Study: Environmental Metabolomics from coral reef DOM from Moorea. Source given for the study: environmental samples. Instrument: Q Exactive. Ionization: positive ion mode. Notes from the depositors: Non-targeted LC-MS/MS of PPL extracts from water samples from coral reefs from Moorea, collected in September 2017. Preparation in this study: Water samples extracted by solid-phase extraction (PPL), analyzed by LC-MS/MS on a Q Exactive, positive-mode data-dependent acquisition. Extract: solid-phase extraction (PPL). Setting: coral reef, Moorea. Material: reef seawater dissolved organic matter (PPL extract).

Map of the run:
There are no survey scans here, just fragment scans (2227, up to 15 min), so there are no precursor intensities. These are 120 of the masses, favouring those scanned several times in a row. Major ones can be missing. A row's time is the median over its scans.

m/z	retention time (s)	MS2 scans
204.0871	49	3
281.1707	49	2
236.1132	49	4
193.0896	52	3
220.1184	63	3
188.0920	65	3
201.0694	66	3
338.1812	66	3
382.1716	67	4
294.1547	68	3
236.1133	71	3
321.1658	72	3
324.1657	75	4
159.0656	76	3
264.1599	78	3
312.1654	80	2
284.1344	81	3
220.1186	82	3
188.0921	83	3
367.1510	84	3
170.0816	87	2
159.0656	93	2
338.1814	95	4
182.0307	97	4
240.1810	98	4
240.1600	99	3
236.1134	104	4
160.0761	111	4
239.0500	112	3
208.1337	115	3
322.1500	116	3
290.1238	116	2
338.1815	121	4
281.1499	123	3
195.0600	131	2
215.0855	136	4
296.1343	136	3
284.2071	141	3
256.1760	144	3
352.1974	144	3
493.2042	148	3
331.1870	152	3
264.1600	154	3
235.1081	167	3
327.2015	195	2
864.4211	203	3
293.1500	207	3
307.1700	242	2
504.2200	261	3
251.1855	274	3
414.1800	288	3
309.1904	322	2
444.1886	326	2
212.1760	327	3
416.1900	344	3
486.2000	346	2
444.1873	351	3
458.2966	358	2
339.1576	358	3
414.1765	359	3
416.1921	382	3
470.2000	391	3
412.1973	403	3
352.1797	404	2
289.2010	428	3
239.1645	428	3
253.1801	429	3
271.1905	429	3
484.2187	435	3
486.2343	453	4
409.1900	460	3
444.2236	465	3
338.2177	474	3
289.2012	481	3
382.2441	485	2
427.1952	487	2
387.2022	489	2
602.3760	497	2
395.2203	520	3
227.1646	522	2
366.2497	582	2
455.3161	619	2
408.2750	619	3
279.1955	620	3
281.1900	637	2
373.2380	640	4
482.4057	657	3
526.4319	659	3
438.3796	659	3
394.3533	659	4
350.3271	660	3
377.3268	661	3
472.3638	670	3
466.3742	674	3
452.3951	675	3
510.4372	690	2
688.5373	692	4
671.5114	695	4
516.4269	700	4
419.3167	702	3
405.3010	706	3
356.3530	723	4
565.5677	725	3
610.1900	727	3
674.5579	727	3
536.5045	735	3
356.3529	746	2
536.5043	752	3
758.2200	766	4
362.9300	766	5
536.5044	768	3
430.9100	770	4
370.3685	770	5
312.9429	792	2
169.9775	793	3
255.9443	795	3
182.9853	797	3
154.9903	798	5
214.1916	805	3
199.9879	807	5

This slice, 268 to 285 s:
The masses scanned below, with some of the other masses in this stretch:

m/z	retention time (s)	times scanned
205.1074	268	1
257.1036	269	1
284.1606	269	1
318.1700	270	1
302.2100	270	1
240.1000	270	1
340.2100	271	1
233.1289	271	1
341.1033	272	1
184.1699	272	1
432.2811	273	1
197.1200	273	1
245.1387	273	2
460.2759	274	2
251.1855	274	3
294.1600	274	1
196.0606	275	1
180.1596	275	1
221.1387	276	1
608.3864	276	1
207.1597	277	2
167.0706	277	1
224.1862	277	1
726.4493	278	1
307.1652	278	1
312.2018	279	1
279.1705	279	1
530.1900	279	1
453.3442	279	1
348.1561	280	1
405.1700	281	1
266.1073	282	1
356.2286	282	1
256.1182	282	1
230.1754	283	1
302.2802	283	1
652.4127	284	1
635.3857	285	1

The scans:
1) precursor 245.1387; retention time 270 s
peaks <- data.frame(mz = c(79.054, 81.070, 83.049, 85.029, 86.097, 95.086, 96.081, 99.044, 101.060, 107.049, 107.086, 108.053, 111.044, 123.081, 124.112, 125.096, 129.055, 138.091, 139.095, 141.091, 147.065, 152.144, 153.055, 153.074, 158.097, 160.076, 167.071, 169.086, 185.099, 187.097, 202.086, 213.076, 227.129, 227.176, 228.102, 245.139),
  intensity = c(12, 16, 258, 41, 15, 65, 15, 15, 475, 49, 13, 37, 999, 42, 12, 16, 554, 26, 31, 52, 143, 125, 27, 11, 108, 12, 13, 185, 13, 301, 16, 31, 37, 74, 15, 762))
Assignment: Ion formula C12H21O5+; adduct and structure open.
Fragment ions:
  83.049 = C5H7O+
  85.029 = C4H5O2+
  95.086 = C7H11+
  101.060 = C5H9O2+
  107.049 = C7H7O+
  111.044 = C6H7O2+
  123.081 = C8H11O+
  129.055 = C6H9O3+
  141.091 = C8H13O2+
  147.065 = C6H11O4+
  169.086 = C9H13O3+
  187.097 = C9H15O4+
  245.139 = precursor

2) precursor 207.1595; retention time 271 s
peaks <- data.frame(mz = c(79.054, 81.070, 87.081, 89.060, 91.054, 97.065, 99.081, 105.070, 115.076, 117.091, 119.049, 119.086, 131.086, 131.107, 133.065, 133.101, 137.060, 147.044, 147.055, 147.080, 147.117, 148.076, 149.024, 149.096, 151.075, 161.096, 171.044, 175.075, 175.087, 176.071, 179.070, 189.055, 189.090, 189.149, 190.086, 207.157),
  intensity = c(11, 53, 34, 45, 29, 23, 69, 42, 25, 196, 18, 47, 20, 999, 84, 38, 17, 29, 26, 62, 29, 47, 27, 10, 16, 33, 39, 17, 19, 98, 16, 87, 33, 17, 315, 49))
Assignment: C10H23O4+; most likely C10H22O4 as [M+H]+. No structure assigned. Class: Organooxygen compounds.
Fragment ions:
  81.070 = C6H9+
  89.060 = C4H9O2+
  99.081 = C6H11O+
  105.070 = C8H9+
  117.091 = C6H13O2+
  119.086 = C9H11+
  131.107 = C7H15O2+
  207.157 = precursor

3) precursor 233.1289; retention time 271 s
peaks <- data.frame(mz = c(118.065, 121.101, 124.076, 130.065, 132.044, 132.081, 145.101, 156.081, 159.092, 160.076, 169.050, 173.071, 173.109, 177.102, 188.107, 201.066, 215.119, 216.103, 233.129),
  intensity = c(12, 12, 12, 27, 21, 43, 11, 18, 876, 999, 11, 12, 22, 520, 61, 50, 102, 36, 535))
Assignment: C13H17N2O2+; most likely C13H16N2O2 as [M+H]+. No structure assigned. Class: Indoles and derivatives.
Chance of each structure for C13H16N2O2 [M+H]+:
  C3:0 Serotonin, CCC(=O)NCCc1c[nH]c2ccc(O)cc12 (in silico) (0.10)
  something else (0.90)
Fragment ions:
  132.081 = C9H10N+
  159.092 = C10H11N2+
  160.076 = C10H10NO+
  177.102 = C10H13N2O+
  188.107 = C12H14NO+
  215.119 = C13H15N2O+
  233.129 = precursor

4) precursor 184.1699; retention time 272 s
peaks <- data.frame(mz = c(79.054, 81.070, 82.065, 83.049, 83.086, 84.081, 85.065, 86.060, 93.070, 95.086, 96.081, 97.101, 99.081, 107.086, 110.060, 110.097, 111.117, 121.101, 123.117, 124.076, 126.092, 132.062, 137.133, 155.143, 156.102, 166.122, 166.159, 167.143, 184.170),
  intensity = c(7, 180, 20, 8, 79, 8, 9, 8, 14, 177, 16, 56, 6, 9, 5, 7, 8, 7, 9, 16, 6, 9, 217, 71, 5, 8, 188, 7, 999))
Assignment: Ion formula C11H22NO+; adduct and structure open.
Fragment ions:
  81.070 = C6H9+
  82.065 = C5H8N+
  83.086 = C6H11+
  85.065 = C5H9O+
  93.070 = C7H9+
  95.086 = C7H11+
  96.081 = C6H10N+
  97.101 = C7H13+
  107.086 = C8H11+
  123.117 = C9H15+
  137.133 = C10H17+
  155.143 = C10H19O+
  166.159 = C11H20N+
  184.170 = precursor

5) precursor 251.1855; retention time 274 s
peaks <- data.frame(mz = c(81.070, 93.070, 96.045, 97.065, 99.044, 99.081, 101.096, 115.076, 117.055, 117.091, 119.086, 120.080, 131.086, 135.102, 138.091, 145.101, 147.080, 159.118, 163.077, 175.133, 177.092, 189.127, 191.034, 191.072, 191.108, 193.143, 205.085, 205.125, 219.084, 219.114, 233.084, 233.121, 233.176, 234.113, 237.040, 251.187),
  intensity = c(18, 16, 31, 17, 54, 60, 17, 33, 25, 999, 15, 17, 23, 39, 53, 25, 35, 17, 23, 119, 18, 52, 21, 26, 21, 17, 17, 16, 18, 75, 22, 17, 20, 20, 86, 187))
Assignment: C12H27O5+; most likely C12H26O5 as [M+H]+. No structure assigned. Class: Organooxygen compounds.
Chance of each structure for C12H26O5 [M+H]+:
  CC(O)COCC(C)OC(C)COCC(C)O (0.29)
  Tetrapropylene glycol, CC(O)COC(C)COC(C)COC(C)CO (0.18)
  CC(O)COC(C)COCC(C)OCC(C)O (0.17)
  1-[2-[2-(2-hydroxypropoxy)propoxy]propoxy]propan-2-ol, CC(O)COCC(C)OCC(C)OCC(C)O (0.09)
  3-[3-[3-(3-hydroxypropoxy)propoxy]propoxy]propan-1-ol, OCCCOCCCOCCCOCCCO (0.09)
  something else (0.18)
Fragment ions:
  99.044 = C5H7O2+
  99.081 = C6H11O+
  117.091 = C6H13O2+
  175.133 = C9H19O3+
  251.187 = precursor

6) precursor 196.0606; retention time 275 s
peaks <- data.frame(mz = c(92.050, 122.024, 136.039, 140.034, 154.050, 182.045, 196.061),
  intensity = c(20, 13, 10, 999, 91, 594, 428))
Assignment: Ion formula C9H10NO4+; adduct and structure open. Class: Pyridines and derivatives.
Fragment ions:
  140.034 = C6H6NO3+
  154.050 = C7H8NO3+
  182.045 = C8H8NO4+
  196.061 = precursor

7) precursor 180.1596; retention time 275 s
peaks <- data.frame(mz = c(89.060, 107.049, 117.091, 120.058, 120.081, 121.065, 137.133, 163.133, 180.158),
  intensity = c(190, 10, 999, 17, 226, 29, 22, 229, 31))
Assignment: [M+NH4]+ of C8H18O3; best candidate, uncertain: Diethylene glycol diethyl ether, CCOCCOCCOCC.
Chance of each structure for C8H18O3 [M+NH4]+:
  Diethylene glycol diethyl ether, CCOCCOCCOCC (0.53)
  2,2-diethoxy-1-methoxypropane, CCOC(C)(COC)OCC (0.11)
  1,1,2-triethoxyethane, CCOCC(OCC)OCC (0.03)
  1,1-diethoxy-2-methoxypropane, CCOC(OCC)C(C)OC (0.03)
  something else (0.30)
Fragment ions:
  89.060 = C4H9O2+
  117.091 = C6H13O2+
  163.133 = C8H19O3+
  180.158 = precursor

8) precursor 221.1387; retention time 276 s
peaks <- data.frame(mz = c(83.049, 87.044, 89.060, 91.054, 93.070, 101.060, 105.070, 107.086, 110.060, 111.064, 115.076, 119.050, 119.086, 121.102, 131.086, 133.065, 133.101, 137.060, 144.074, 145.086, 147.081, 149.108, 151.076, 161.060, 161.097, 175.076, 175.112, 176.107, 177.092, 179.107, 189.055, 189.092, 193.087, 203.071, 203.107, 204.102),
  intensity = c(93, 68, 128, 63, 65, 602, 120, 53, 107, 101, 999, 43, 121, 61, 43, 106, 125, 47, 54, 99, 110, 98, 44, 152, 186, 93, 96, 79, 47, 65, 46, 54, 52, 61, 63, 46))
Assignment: C10H21O5+; most likely C10H20O5 as [M+H]+. No structure assigned.
Fragment ions:
  83.049 = C5H7O+
  87.044 = C4H7O2+
  89.060 = C4H9O2+
  91.054 = C7H7+
  93.070 = C7H9+
  101.060 = C5H9O2+
  105.070 = C8H9+
  107.086 = C8H11+
  115.076 = C6H11O2+
  119.050 = C8H7O+
  119.086 = C9H11+
  121.102 = C9H13+
  131.086 = C10H11+
  133.065 = C9H9O+
  137.060 = C8H9O2+
  145.086 = C7H13O3+
  151.076 = C9H11O2+

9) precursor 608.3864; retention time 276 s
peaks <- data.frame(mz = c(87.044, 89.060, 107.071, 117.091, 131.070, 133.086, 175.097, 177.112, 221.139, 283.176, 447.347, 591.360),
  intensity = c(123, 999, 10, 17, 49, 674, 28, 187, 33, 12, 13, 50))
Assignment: C26H54O14, [M+NH4]+: HO-PEG13-OH or an isomer (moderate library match). OCCOCCOCCOCCOCCOCCOCCOCCOCCOCCOCCOCCOCCO.
Fragment ions:
  87.044 = C4H7O2+
  89.060 = C4H9O2+
  117.091 = C6H13O2+
  133.086 = C6H13O3+
  177.112 = C8H17O4+
  221.139 = C10H21O5+

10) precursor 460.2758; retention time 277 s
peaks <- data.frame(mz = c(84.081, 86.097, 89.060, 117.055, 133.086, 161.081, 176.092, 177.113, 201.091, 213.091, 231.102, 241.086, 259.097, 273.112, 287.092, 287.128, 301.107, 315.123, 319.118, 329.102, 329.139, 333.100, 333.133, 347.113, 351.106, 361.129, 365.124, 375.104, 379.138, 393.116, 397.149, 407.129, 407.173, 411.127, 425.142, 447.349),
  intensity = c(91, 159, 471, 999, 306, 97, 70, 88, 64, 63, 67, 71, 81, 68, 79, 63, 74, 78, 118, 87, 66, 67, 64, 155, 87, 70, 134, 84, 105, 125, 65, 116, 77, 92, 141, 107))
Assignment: C19H42NO11+; most likely C19H38O11 as [M+NH4]+. No structure assigned. Class: Carboxylic acids and derivatives.
Chance of each structure for C19H38O11 [M+NH4]+:
  COC(=O)COCCOCCOCCOCCOCCOCCOCCOCCO (0.22)
  O=C(O)CCOCCOCCOCCOCCOCCOCCOCCOCCO (0.07)
  something else (0.71)
Fragment ions:
  89.060 = C4H9O2+
  117.055 = C5H9O3+
  133.086 = C6H13O3+
  161.081 = C7H13O4+
  176.092 = C7H14NO4+
  177.113 = C8H17O4+
  201.091 = C13H13O2+
  213.091 = C14H13O2+
  231.102 = C14H15O3+
  241.086 = C15H13O3+

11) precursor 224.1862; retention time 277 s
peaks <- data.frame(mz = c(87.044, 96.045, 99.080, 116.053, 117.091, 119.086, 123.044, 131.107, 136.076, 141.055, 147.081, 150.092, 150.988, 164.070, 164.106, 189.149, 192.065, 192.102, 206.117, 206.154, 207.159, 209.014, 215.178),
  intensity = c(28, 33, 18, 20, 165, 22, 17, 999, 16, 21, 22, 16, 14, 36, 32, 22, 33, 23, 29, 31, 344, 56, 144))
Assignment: Comes out with scan 2, and together they fit one molecule, C10H22O4, as [M+H]+ there and [M+NH4]+ here. The ion is then C10H26NO4+.
Chance of each structure for C10H22O4 [M+NH4]+:
  COCC(C)OCC(C)OCC(C)O (0.08)
  3-[3-(3-methoxypropoxy)propoxy]propan-1-ol, COCCCOCCCOCCCO (0.07)
  1-[1-(2-methoxypropoxy)propan-2-yloxy]propan-2-ol, COC(C)COCC(C)OCC(C)O (0.07)
  1-[2-(2-methoxypropoxy)propoxy]propan-2-ol, COC(C)COC(C)COCC(C)O (0.03)
  something else (0.75)
Fragment ions:
  117.091 = C6H13O2+
  131.107 = C7H15O2+
  207.159 = C10H23O4+

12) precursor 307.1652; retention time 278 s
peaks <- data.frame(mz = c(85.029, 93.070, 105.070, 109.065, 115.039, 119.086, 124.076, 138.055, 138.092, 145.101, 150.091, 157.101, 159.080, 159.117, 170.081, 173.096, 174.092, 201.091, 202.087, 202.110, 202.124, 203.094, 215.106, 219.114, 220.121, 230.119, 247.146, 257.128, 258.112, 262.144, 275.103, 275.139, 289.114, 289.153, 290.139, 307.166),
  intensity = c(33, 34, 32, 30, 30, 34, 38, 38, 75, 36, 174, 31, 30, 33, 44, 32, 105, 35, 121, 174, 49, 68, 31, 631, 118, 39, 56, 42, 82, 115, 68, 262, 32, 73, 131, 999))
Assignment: Ion formula C16H23N2O4+; adduct and structure open.
Fragment ions:
  85.029 = C4H5O2+
  93.070 = C7H9+
  105.070 = C8H9+
  109.065 = C7H9O+
  115.039 = C5H7O3+
  119.086 = C9H11+
  124.076 = C7H10NO+
  138.055 = C7H8NO2+
  138.092 = C8H12NO+
  145.101 = C11H13+
  150.091 = C9H12NO+
  157.101 = C12H13+
  159.080 = C11H11O+
  159.117 = C12H15+
  170.081 = C8H12NO3+
  173.096 = C12H13O+
  174.092 = C11H12NO+
  201.091 = C13H13O2+
  202.087 = C12H12NO2+
  202.110 = C12H14N2O+•
  203.094 = C12H13NO2+•
  215.106 = C14H15O2+
  219.114 = C12H15N2O2+
  220.121 = C12H16N2O2+•
  257.128 = C15H17N2O2+
  258.112 = C15H16NO3+
  262.144 = C15H20NO3+
  275.139 = C15H19N2O3+
  290.139 = C16H20NO4+
  307.166 = precursor

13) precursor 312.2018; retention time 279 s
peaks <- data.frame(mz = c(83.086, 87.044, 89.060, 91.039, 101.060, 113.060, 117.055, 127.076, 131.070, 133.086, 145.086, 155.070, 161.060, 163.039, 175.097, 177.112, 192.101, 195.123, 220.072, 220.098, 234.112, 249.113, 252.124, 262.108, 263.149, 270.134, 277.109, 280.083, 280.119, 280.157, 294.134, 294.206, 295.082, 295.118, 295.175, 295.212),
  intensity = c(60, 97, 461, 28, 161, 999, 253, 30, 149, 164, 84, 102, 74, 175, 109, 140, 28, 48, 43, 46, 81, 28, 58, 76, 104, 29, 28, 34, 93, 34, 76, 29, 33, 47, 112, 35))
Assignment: C13H30NO7+; most likely C13H26O7 as [M+NH4]+. No structure assigned.
Fragment ions:
  83.086 = C6H11+
  87.044 = C4H7O2+
  89.060 = C4H9O2+
  101.060 = C5H9O2+
  113.060 = C6H9O2+
  117.055 = C5H9O3+
  131.070 = C6H11O3+
  133.086 = C6H13O3+
  145.086 = C7H13O3+
  155.070 = C8H11O3+
  161.060 = C10H9O2+
  177.112 = C8H17O4+
  195.123 = C8H19O5+
  263.149 = C12H23O6+
  295.175 = C13H27O7+

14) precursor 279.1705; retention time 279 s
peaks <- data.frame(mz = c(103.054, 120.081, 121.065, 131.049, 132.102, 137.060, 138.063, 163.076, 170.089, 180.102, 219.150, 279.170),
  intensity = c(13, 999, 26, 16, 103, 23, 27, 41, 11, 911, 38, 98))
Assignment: C15H23N2O3+; most likely C15H22N2O3 as [M+H]+. No structure assigned. Class: Carboxylic acids and derivatives.
Chance of each structure for C15H22N2O3 [M+H]+:
  COC(=O)C(Cc1ccccc1)NC(=O)C(N)C(C)C (0.19)
  something else (0.81)
Fragment ions:
  120.081 = C8H10N+
  132.102 = C6H14NO2+
  163.076 = C10H11O2+
  180.102 = C10H14NO2+
  279.170 = precursor

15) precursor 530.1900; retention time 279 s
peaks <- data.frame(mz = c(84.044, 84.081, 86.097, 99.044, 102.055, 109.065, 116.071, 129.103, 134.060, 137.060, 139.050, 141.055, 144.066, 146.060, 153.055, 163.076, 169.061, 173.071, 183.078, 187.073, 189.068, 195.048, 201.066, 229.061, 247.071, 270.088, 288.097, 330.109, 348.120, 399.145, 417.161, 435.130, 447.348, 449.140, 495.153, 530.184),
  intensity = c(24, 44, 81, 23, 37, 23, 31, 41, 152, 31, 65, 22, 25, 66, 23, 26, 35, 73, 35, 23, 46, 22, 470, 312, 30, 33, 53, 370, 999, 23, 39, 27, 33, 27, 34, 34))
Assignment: By mass alone: 139.050 C6H7N2O2+, 86.097 C5H12N+.

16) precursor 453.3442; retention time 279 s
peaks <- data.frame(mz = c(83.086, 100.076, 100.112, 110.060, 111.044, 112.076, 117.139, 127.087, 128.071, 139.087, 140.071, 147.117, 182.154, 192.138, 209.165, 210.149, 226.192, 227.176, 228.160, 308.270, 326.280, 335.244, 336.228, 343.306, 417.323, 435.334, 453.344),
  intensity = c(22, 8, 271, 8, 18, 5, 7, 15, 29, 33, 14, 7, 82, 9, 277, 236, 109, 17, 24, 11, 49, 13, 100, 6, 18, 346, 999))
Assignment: Ion formula C24H45N4O4+; adduct and structure open. Class: Lactams.
Fragment ions:
  83.086 = C6H11+
  100.112 = C6H14N+
  111.044 = C6H7O2+
  127.087 = C6H11N2O+
  128.071 = C6H10NO2+
  139.087 = C7H11N2O+
  182.154 = C11H20NO+
  209.165 = C12H21N2O+
  210.149 = C12H20NO2+
  226.192 = C12H24N3O+
  227.176 = C12H23N2O2+
  228.160 = C12H22NO3+
  326.280 = C18H36N3O2+
  336.228 = C18H30N3O3+
  417.323 = C24H41N4O2+
  435.334 = C24H43N4O3+
  453.344 = precursor

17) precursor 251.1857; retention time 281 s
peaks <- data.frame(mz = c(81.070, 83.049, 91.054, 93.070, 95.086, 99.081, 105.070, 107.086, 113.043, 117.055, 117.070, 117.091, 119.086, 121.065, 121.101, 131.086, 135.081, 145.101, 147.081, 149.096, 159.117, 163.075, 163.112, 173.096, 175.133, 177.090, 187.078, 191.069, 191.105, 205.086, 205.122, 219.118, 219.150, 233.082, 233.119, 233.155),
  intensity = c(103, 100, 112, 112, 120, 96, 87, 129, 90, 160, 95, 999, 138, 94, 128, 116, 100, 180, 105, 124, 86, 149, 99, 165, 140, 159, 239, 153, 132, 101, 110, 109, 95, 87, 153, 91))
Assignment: By mass alone: 117.091 C6H13O2+. Tentative formulas, best first: C12H27O5+, score 0.31.

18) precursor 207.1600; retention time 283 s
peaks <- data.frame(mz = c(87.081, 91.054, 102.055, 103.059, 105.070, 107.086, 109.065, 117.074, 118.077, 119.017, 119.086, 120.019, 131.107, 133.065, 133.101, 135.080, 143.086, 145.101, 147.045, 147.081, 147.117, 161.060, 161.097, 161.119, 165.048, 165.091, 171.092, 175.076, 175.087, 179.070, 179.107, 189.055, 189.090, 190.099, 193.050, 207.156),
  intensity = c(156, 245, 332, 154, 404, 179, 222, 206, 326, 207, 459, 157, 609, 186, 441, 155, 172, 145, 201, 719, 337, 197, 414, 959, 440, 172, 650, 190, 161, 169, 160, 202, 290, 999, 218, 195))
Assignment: Ion formula C10H23O4+; adduct and structure open. A better scan would help confirm this. Much of the strong signal is not assigned to this ion.

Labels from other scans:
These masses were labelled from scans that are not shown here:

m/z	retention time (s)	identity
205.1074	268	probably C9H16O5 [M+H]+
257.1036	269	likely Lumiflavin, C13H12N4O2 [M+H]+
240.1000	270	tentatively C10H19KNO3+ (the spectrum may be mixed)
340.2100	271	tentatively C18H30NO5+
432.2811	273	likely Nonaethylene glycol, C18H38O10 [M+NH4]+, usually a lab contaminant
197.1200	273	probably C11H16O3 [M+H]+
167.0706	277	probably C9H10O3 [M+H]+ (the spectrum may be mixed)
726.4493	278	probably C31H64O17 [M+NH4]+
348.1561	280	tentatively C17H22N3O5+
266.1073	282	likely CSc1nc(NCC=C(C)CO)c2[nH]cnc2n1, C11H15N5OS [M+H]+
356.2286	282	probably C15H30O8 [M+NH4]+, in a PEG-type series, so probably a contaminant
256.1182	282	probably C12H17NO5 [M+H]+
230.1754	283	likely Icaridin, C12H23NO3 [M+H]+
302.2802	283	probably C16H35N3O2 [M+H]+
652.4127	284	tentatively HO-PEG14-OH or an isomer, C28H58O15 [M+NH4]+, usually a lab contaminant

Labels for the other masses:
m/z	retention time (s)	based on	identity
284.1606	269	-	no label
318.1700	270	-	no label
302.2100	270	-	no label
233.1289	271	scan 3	probably C13H16N2O2 [M+H]+
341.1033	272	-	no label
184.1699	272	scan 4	C11H22NO+
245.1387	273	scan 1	C12H21O5+
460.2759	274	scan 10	probably C19H38O11 [M+NH4]+, in a PEG-type series, so probably a contaminant
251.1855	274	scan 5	probably C12H26O5 [M+H]+
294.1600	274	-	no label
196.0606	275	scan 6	C9H10NO4+
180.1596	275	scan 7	tentatively Diethylene glycol diethyl ether, C8H18O3 [M+NH4]+, usually a lab contaminant
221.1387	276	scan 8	probably C10H20O5 [M+H]+
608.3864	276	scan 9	tentatively HO-PEG13-OH or an isomer, C26H54O14 [M+NH4]+, usually a lab contaminant
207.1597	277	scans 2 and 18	probably C10H22O4 [M+H]+
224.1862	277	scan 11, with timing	probably [M+NH4]+ of the molecule that gives 207.1597 (C10H22O4)
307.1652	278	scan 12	C16H23N2O4+
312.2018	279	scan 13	probably C13H26O7 [M+NH4]+, in a PEG-type series, so probably a contaminant
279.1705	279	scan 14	probably C15H22N2O3 [M+H]+
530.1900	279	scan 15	no label
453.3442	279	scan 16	C24H45N4O4+
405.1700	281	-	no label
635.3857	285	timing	probably [M+H]+ of the molecule that gives 652.4127 (tentatively HO-PEG14-OH or an isomer), usually a lab contaminant

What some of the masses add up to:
- At 277 s, 2 masses probably come from one molecule, C10H22O4: 207.1597 [M+H]+ and 224.1862 [M+NH4]+.
- At 284 s, 2 masses probably come from one molecule, tentatively HO-PEG14-OH or an isomer (C28H58O15), usually a lab contaminant: 652.4127 [M+NH4]+ and 635.3857 [M+H]+.